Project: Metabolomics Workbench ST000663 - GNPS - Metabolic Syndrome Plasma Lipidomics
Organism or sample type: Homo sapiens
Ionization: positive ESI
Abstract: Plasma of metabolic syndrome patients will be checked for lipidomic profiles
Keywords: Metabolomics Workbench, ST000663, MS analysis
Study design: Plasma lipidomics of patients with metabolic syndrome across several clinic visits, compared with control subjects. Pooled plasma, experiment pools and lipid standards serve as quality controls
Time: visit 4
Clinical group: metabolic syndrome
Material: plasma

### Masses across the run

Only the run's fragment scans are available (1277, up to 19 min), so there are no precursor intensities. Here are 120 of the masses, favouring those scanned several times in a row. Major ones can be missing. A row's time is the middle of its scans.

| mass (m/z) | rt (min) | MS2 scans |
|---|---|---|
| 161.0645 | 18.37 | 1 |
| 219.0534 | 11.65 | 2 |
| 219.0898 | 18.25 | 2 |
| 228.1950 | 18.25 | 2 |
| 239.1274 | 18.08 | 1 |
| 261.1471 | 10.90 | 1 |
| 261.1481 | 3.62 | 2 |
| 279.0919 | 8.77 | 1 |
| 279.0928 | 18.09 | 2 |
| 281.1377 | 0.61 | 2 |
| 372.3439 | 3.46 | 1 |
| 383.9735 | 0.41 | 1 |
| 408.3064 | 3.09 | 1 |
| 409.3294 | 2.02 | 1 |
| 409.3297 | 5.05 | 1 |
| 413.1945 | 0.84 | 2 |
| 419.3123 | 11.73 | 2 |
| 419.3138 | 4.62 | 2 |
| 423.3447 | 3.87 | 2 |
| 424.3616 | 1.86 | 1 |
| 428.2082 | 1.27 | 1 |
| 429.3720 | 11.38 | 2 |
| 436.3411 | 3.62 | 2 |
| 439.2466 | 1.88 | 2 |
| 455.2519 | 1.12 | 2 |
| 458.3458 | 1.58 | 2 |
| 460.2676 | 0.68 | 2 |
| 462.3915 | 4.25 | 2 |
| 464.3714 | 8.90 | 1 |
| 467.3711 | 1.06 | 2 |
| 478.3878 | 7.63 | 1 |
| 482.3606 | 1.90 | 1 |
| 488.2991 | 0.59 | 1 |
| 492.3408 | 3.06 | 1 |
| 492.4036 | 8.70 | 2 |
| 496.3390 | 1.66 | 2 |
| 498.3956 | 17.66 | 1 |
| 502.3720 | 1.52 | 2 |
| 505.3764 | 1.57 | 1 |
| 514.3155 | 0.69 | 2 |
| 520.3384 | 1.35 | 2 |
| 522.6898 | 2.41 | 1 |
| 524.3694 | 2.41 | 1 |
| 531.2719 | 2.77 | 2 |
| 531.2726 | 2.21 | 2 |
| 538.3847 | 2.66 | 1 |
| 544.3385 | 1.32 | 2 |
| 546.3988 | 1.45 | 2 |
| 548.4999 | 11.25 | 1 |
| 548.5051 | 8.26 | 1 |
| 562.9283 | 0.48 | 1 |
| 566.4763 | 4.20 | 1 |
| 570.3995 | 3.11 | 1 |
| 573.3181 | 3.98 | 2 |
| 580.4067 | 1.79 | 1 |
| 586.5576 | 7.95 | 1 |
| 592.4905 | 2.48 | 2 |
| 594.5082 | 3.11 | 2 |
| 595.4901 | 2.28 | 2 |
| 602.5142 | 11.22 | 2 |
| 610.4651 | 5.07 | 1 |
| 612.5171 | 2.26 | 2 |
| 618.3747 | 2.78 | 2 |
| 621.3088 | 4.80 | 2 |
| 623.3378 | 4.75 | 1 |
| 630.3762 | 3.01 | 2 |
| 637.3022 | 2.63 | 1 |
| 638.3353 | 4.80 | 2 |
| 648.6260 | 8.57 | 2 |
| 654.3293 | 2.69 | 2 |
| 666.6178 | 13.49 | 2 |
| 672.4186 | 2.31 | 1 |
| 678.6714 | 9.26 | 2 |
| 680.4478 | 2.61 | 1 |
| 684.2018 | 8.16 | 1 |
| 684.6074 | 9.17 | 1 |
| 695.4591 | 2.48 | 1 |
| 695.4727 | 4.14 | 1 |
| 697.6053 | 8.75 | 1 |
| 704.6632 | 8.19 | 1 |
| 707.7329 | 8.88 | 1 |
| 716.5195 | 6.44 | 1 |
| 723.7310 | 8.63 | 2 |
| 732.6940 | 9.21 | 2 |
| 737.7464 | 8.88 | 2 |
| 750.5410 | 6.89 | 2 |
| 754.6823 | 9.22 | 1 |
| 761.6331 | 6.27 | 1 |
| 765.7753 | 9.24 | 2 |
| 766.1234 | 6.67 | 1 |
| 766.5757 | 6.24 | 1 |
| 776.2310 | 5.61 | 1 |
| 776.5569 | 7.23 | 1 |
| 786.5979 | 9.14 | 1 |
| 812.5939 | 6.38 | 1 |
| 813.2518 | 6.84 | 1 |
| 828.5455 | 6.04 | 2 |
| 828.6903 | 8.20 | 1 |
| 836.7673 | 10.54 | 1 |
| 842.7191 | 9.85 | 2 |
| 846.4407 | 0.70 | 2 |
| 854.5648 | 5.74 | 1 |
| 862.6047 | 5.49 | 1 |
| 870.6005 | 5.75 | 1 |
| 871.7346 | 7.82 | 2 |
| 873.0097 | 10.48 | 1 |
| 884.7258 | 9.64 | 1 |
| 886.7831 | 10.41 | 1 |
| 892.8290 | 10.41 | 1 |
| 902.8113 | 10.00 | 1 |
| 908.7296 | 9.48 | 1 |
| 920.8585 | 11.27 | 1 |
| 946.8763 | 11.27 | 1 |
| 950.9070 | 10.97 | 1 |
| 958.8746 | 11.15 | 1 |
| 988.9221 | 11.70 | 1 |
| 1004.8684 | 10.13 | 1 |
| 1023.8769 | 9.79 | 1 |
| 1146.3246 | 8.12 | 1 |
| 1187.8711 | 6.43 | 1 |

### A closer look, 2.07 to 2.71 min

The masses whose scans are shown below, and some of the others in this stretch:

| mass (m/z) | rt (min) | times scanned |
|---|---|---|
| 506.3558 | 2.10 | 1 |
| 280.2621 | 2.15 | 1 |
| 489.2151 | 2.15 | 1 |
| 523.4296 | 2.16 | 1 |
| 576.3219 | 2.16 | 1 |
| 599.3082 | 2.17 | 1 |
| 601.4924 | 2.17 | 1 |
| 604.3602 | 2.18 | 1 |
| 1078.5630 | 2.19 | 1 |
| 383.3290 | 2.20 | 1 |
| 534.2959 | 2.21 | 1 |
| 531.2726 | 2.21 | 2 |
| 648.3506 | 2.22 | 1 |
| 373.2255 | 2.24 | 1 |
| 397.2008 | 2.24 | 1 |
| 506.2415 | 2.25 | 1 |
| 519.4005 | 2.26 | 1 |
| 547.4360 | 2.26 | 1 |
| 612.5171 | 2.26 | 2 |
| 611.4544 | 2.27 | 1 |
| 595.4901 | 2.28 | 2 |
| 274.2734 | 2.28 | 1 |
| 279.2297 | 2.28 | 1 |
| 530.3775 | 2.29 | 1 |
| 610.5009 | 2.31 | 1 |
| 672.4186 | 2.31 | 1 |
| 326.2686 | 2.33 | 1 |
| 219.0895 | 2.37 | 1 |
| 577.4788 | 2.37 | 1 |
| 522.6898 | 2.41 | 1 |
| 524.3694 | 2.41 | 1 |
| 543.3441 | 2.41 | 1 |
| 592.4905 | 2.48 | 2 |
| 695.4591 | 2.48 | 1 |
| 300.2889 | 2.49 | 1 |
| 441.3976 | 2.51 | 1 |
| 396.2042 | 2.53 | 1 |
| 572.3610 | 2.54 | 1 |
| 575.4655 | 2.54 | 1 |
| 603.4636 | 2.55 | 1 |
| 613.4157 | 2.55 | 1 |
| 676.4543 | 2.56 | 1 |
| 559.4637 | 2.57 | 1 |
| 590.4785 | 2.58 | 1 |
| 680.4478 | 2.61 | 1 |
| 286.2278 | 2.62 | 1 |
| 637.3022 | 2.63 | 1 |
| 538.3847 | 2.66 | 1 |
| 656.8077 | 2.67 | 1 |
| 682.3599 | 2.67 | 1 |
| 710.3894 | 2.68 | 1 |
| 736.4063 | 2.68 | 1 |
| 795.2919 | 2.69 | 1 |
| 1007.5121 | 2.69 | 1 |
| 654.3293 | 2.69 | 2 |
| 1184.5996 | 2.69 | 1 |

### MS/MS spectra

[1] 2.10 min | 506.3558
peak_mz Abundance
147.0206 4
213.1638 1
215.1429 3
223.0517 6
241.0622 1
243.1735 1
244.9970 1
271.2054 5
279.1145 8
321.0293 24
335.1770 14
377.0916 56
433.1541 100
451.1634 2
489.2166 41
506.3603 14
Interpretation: Ion formula probably C26H53NO6P+. Some main peaks are unassigned, so the spectrum may be mixed.

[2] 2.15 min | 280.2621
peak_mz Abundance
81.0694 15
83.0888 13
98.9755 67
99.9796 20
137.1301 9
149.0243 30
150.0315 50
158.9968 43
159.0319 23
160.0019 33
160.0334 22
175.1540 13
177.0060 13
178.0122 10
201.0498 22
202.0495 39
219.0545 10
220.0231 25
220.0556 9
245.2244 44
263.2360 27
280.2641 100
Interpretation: Ion formula probably C18H34NO+. A better scan would help confirm this. Some main peaks are unassigned, so the spectrum may be mixed.

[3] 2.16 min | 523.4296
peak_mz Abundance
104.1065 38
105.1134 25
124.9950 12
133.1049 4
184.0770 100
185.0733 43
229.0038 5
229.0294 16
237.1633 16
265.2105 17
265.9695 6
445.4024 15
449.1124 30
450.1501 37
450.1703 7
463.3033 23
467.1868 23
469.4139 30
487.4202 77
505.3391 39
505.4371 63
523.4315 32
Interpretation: By mass alone: 105.1134 C3H13N4+, 104.1065 C5H14NO+. Often a marker: 104.1065 (choline); isomers are possible. Formula: undetermined. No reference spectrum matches.

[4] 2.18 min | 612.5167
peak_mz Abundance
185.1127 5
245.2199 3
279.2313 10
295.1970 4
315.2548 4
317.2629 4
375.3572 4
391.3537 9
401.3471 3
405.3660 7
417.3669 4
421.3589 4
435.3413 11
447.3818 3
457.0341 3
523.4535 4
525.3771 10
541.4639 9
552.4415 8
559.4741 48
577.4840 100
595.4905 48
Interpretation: Ion C36H70NO6+, likely [M+NH4]+ of C36H66O6; structure open. Estimated probability 0.85.
Peak assignments: 279.2313 = C18H31O2+ | 541.4639 = C36H61O3+ | 559.4741 = C36H63O4+ loss of 2 H2O + NH3 | 577.4840 = C36H65O5+ loss of H2O + NH3 | 595.4905 = C36H67O6+ loss of NH3

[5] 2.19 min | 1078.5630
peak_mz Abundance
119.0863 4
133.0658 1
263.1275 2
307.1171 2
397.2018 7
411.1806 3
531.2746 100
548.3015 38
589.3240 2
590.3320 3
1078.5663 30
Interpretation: Ion formula probably C66H80NO12+. This ion alone may not settle the call. Some main peaks are unassigned, so the spectrum may be mixed.

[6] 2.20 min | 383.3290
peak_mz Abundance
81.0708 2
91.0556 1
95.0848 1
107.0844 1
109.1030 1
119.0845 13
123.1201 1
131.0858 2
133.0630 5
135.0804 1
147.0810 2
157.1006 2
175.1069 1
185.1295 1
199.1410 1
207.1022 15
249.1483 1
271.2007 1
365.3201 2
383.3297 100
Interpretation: Ion formula probably C27H43O+. The call may need more than this one scan.

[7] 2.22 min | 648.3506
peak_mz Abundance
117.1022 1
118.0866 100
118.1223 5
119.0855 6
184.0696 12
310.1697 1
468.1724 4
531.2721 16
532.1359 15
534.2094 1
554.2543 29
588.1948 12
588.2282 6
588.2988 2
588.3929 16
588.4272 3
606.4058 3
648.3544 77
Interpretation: By mass alone: 119.0855 C9H11+, 118.0866 C5H12NO2+. Formula: undetermined. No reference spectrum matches.

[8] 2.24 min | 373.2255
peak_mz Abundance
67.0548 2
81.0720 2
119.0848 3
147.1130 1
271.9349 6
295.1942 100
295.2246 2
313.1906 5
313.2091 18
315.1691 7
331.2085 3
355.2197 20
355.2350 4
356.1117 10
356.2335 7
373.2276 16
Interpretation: Tentative formulas, best first: C25H29N2O+, score 0.47. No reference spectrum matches.

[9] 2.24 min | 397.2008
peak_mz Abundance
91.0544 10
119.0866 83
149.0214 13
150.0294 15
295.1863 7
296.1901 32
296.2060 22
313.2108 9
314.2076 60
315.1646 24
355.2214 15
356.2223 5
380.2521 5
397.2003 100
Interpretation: By mass alone: 150.0294 C6H4N3O2+, 119.0866 C9H11+, 91.0544 C7H7+. Formula: undetermined. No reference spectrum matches.

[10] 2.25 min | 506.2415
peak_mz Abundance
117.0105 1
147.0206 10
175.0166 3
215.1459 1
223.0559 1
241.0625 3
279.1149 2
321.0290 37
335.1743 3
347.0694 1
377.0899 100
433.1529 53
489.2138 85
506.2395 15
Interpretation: Ion C23H42NO7P2+, likely [M+NH4]+ of C23H38O7P2; structure open. Estimated probability 0.81.
Peak assignments: 147.0206 = C5H8O3P+ | 321.0290 = C11H15O7P2+ loss of C12H27N | 377.0899 = C15H23O7P2+ loss of C8H19N | 433.1529 = C19H31O7P2+ loss of C4H11N | 506.2395 = precursor
Candidates for C23H38O7P2 [M+NH4]+, with the chance of each: CC(C)(C)c1cc(C(C)(C)C)c(OP2OCC3(CO2)COP(=O)(O)OC3)c(C(C)(C)C)c1 (in silico), p=0.18 | none of these, p=0.82

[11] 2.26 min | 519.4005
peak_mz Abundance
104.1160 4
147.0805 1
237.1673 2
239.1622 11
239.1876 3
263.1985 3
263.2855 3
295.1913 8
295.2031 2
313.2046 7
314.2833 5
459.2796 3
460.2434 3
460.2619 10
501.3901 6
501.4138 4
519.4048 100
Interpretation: Ion formula probably C30H56NaO5+. This ion alone may not settle the call.

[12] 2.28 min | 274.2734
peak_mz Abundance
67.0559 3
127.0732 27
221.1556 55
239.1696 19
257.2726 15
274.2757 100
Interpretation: Ion formula probably C16H36NO2+.

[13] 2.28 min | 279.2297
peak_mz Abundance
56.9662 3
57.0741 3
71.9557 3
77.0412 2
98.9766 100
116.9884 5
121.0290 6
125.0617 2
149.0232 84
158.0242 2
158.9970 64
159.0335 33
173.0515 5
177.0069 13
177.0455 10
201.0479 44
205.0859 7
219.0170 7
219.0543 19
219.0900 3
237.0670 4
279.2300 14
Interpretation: Ion formula probably C18H31O2+. Possibly formed in the source. Some main peaks are unassigned, so the spectrum may be mixed.

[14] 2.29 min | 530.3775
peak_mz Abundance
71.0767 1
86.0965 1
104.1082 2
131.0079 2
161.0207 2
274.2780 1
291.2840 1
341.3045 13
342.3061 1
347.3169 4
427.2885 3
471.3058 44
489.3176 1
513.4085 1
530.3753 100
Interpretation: Losses from the precursor: C3H9N to 471.3058. By mass alone: 104.1082 C5H14NO+. Formula: undetermined. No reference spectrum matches.

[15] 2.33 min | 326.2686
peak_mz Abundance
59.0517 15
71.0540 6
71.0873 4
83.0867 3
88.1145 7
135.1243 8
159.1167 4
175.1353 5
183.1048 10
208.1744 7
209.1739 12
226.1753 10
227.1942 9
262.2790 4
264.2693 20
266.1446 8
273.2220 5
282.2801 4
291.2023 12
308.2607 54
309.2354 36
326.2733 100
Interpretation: Losses from the precursor: H2O to 308.2607. By mass alone: 83.0867 C6H11+. Formula: undetermined. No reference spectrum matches.

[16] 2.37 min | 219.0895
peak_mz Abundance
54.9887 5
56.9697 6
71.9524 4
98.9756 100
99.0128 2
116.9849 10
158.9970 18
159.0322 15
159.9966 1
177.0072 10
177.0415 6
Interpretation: Reads as metal adduct ion. Estimated probability 0.71.

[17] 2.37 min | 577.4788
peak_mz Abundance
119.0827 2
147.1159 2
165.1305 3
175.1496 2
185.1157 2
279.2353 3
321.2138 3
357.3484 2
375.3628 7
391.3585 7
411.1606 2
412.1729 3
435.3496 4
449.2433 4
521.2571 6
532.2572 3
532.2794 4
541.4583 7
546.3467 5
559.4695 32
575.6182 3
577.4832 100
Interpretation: Ion formula probably C36H65O5+. Estimated probability 0.56.
Peak assignments: 175.1496 = C13H19+ | 375.3628 = C26H47O+ | 391.3585 = C26H47O2+ loss of C10H18O3 | 435.3496 = C27H47O4+ loss of C9H18O | 559.4695 = C36H63O4+ loss of H2O | 577.4832 = precursor

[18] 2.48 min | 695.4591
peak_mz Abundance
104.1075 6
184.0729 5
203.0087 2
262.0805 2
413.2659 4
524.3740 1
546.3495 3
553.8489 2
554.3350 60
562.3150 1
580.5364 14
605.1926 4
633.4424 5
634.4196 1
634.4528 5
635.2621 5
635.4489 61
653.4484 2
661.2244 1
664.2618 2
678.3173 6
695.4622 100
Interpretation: Ion formula probably C37H69NaO8P+. The call may need more than this one scan.

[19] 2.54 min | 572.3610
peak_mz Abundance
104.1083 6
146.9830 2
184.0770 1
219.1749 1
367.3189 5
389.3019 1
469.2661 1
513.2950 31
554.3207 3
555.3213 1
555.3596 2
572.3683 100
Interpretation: By mass alone: 104.1083 C5H14NO+. Often a marker: 104.1083 (choline); isomers are possible. Tentative formulas, best first: C26H54NO12+, score 0.34. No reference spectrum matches.

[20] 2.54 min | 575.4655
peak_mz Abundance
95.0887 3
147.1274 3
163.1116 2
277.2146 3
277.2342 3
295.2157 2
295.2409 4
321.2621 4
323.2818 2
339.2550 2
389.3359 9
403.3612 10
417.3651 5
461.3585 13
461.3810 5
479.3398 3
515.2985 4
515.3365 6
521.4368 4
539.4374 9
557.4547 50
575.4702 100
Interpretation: Ion formula probably C36H63O5+. A better scan would help confirm this. Estimated probability 0.78.
Peak assignments: 163.1116 = C11H15O+ | 295.2409 = C22H31+ | 321.2621 = C17H37O5+ | 339.2550 = C20H35O4+ | 461.3810 = C33H49O+ | 521.4368 = C36H57O2+ loss of 3 H2O | 557.4547 = C36H61O4+ loss of H2O | 575.4702 = precursor

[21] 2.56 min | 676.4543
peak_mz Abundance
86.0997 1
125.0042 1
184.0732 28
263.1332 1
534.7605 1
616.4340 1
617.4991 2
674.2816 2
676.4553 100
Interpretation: Ion formula probably C35H67NO9P+.
Peak assignments: 184.0732 = C5H15NO4P+ | 616.4340 = C33H63NO7P+ loss of C2H4O2 | 676.4553 = precursor

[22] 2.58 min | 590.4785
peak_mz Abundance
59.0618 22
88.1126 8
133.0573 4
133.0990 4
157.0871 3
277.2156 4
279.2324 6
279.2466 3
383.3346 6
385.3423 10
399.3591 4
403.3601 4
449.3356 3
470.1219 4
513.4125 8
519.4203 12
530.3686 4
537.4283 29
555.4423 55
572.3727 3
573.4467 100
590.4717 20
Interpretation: Ion formula C36H64NO5+; adduct and structure open. A better scan would help confirm this.

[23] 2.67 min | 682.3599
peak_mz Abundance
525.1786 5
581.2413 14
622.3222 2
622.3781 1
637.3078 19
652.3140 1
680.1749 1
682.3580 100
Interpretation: Losses from the precursor: C2H7N to 637.3078. Tentative formulas, best first: C31H56NO15+, score 0.15. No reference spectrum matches.

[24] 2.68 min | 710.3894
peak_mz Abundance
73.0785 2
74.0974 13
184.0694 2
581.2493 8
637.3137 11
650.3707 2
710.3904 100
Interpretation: Losses from the precursor: C2H4O2 to 650.3707. By mass alone: 74.0974 C4H12N+. Formula: undetermined. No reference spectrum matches.

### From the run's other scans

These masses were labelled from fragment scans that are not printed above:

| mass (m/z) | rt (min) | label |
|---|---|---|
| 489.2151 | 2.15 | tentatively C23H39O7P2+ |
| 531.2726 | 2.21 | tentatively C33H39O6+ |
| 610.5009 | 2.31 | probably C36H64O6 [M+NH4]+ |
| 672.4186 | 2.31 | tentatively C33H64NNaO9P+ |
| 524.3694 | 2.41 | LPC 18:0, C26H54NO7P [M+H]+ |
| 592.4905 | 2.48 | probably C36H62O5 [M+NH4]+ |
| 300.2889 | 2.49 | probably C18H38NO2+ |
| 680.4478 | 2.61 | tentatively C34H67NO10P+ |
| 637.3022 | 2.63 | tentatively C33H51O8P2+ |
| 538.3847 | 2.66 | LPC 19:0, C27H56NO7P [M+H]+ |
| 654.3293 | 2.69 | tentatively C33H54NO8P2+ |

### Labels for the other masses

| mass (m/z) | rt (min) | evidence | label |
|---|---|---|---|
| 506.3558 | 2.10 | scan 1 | tentatively C26H53NO6P+ (the spectrum may be mixed) |
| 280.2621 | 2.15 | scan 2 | tentatively C18H34NO+ (the spectrum may be mixed) |
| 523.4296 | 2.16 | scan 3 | not assigned |
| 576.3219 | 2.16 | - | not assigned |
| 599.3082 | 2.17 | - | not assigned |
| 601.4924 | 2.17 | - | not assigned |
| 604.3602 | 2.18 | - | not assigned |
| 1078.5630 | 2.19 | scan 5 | tentatively C66H80NO12+ (the spectrum may be mixed) |
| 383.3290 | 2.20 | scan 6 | tentatively C27H43O+ |
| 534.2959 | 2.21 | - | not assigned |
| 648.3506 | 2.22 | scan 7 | not assigned |
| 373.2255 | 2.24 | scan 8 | not assigned |
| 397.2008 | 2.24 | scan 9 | not assigned |
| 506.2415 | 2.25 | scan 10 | probably C23H38O7P2 [M+NH4]+ |
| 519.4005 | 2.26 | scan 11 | tentatively C30H56NaO5+ |
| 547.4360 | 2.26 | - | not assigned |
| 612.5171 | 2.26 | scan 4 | probably C36H66O6 [M+NH4]+ |
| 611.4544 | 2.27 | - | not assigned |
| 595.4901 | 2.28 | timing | probably [M+H]+ of the molecule that gives 612.5171 (C36H66O6) |
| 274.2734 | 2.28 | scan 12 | tentatively C16H36NO2+ |
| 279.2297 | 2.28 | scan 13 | tentatively C18H31O2+ (the spectrum may be mixed) |
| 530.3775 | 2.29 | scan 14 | not assigned |
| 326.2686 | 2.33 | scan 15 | not assigned |
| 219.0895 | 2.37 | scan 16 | probably a metal adduct ion |
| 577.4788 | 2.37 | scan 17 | tentatively C36H65O5+ |
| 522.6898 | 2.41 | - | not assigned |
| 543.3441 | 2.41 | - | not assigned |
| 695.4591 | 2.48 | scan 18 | tentatively C37H69NaO8P+ |
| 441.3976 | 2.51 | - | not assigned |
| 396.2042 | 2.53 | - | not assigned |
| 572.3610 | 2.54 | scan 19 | not assigned |
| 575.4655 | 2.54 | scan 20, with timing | probably [M+H]+ of the molecule that gives 592.4905 (C36H62O5) |
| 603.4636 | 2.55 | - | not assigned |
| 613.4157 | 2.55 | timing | probably [M+K]+ of the molecule that gives 592.4905 (C36H62O5) |
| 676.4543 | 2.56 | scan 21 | tentatively C35H67NO9P+ |
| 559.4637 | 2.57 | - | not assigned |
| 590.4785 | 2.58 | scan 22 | probably C36H64NO5+ |
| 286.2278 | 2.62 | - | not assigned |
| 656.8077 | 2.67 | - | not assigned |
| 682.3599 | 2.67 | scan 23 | not assigned |
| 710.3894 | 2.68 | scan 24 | not assigned |
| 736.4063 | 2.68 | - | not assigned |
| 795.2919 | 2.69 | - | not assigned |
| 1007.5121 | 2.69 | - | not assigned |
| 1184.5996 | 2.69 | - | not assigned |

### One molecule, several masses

- At 2.26 min, 2 masses probably come from one molecule, C36H66O6: 612.5171 [M+NH4]+ and 595.4901 [M+H]+.
- At 2.48 min, 3 masses probably come from one molecule, C36H62O5: 592.4905 [M+NH4]+, 575.4655 [M+H]+ and 613.4157 [M+K]+.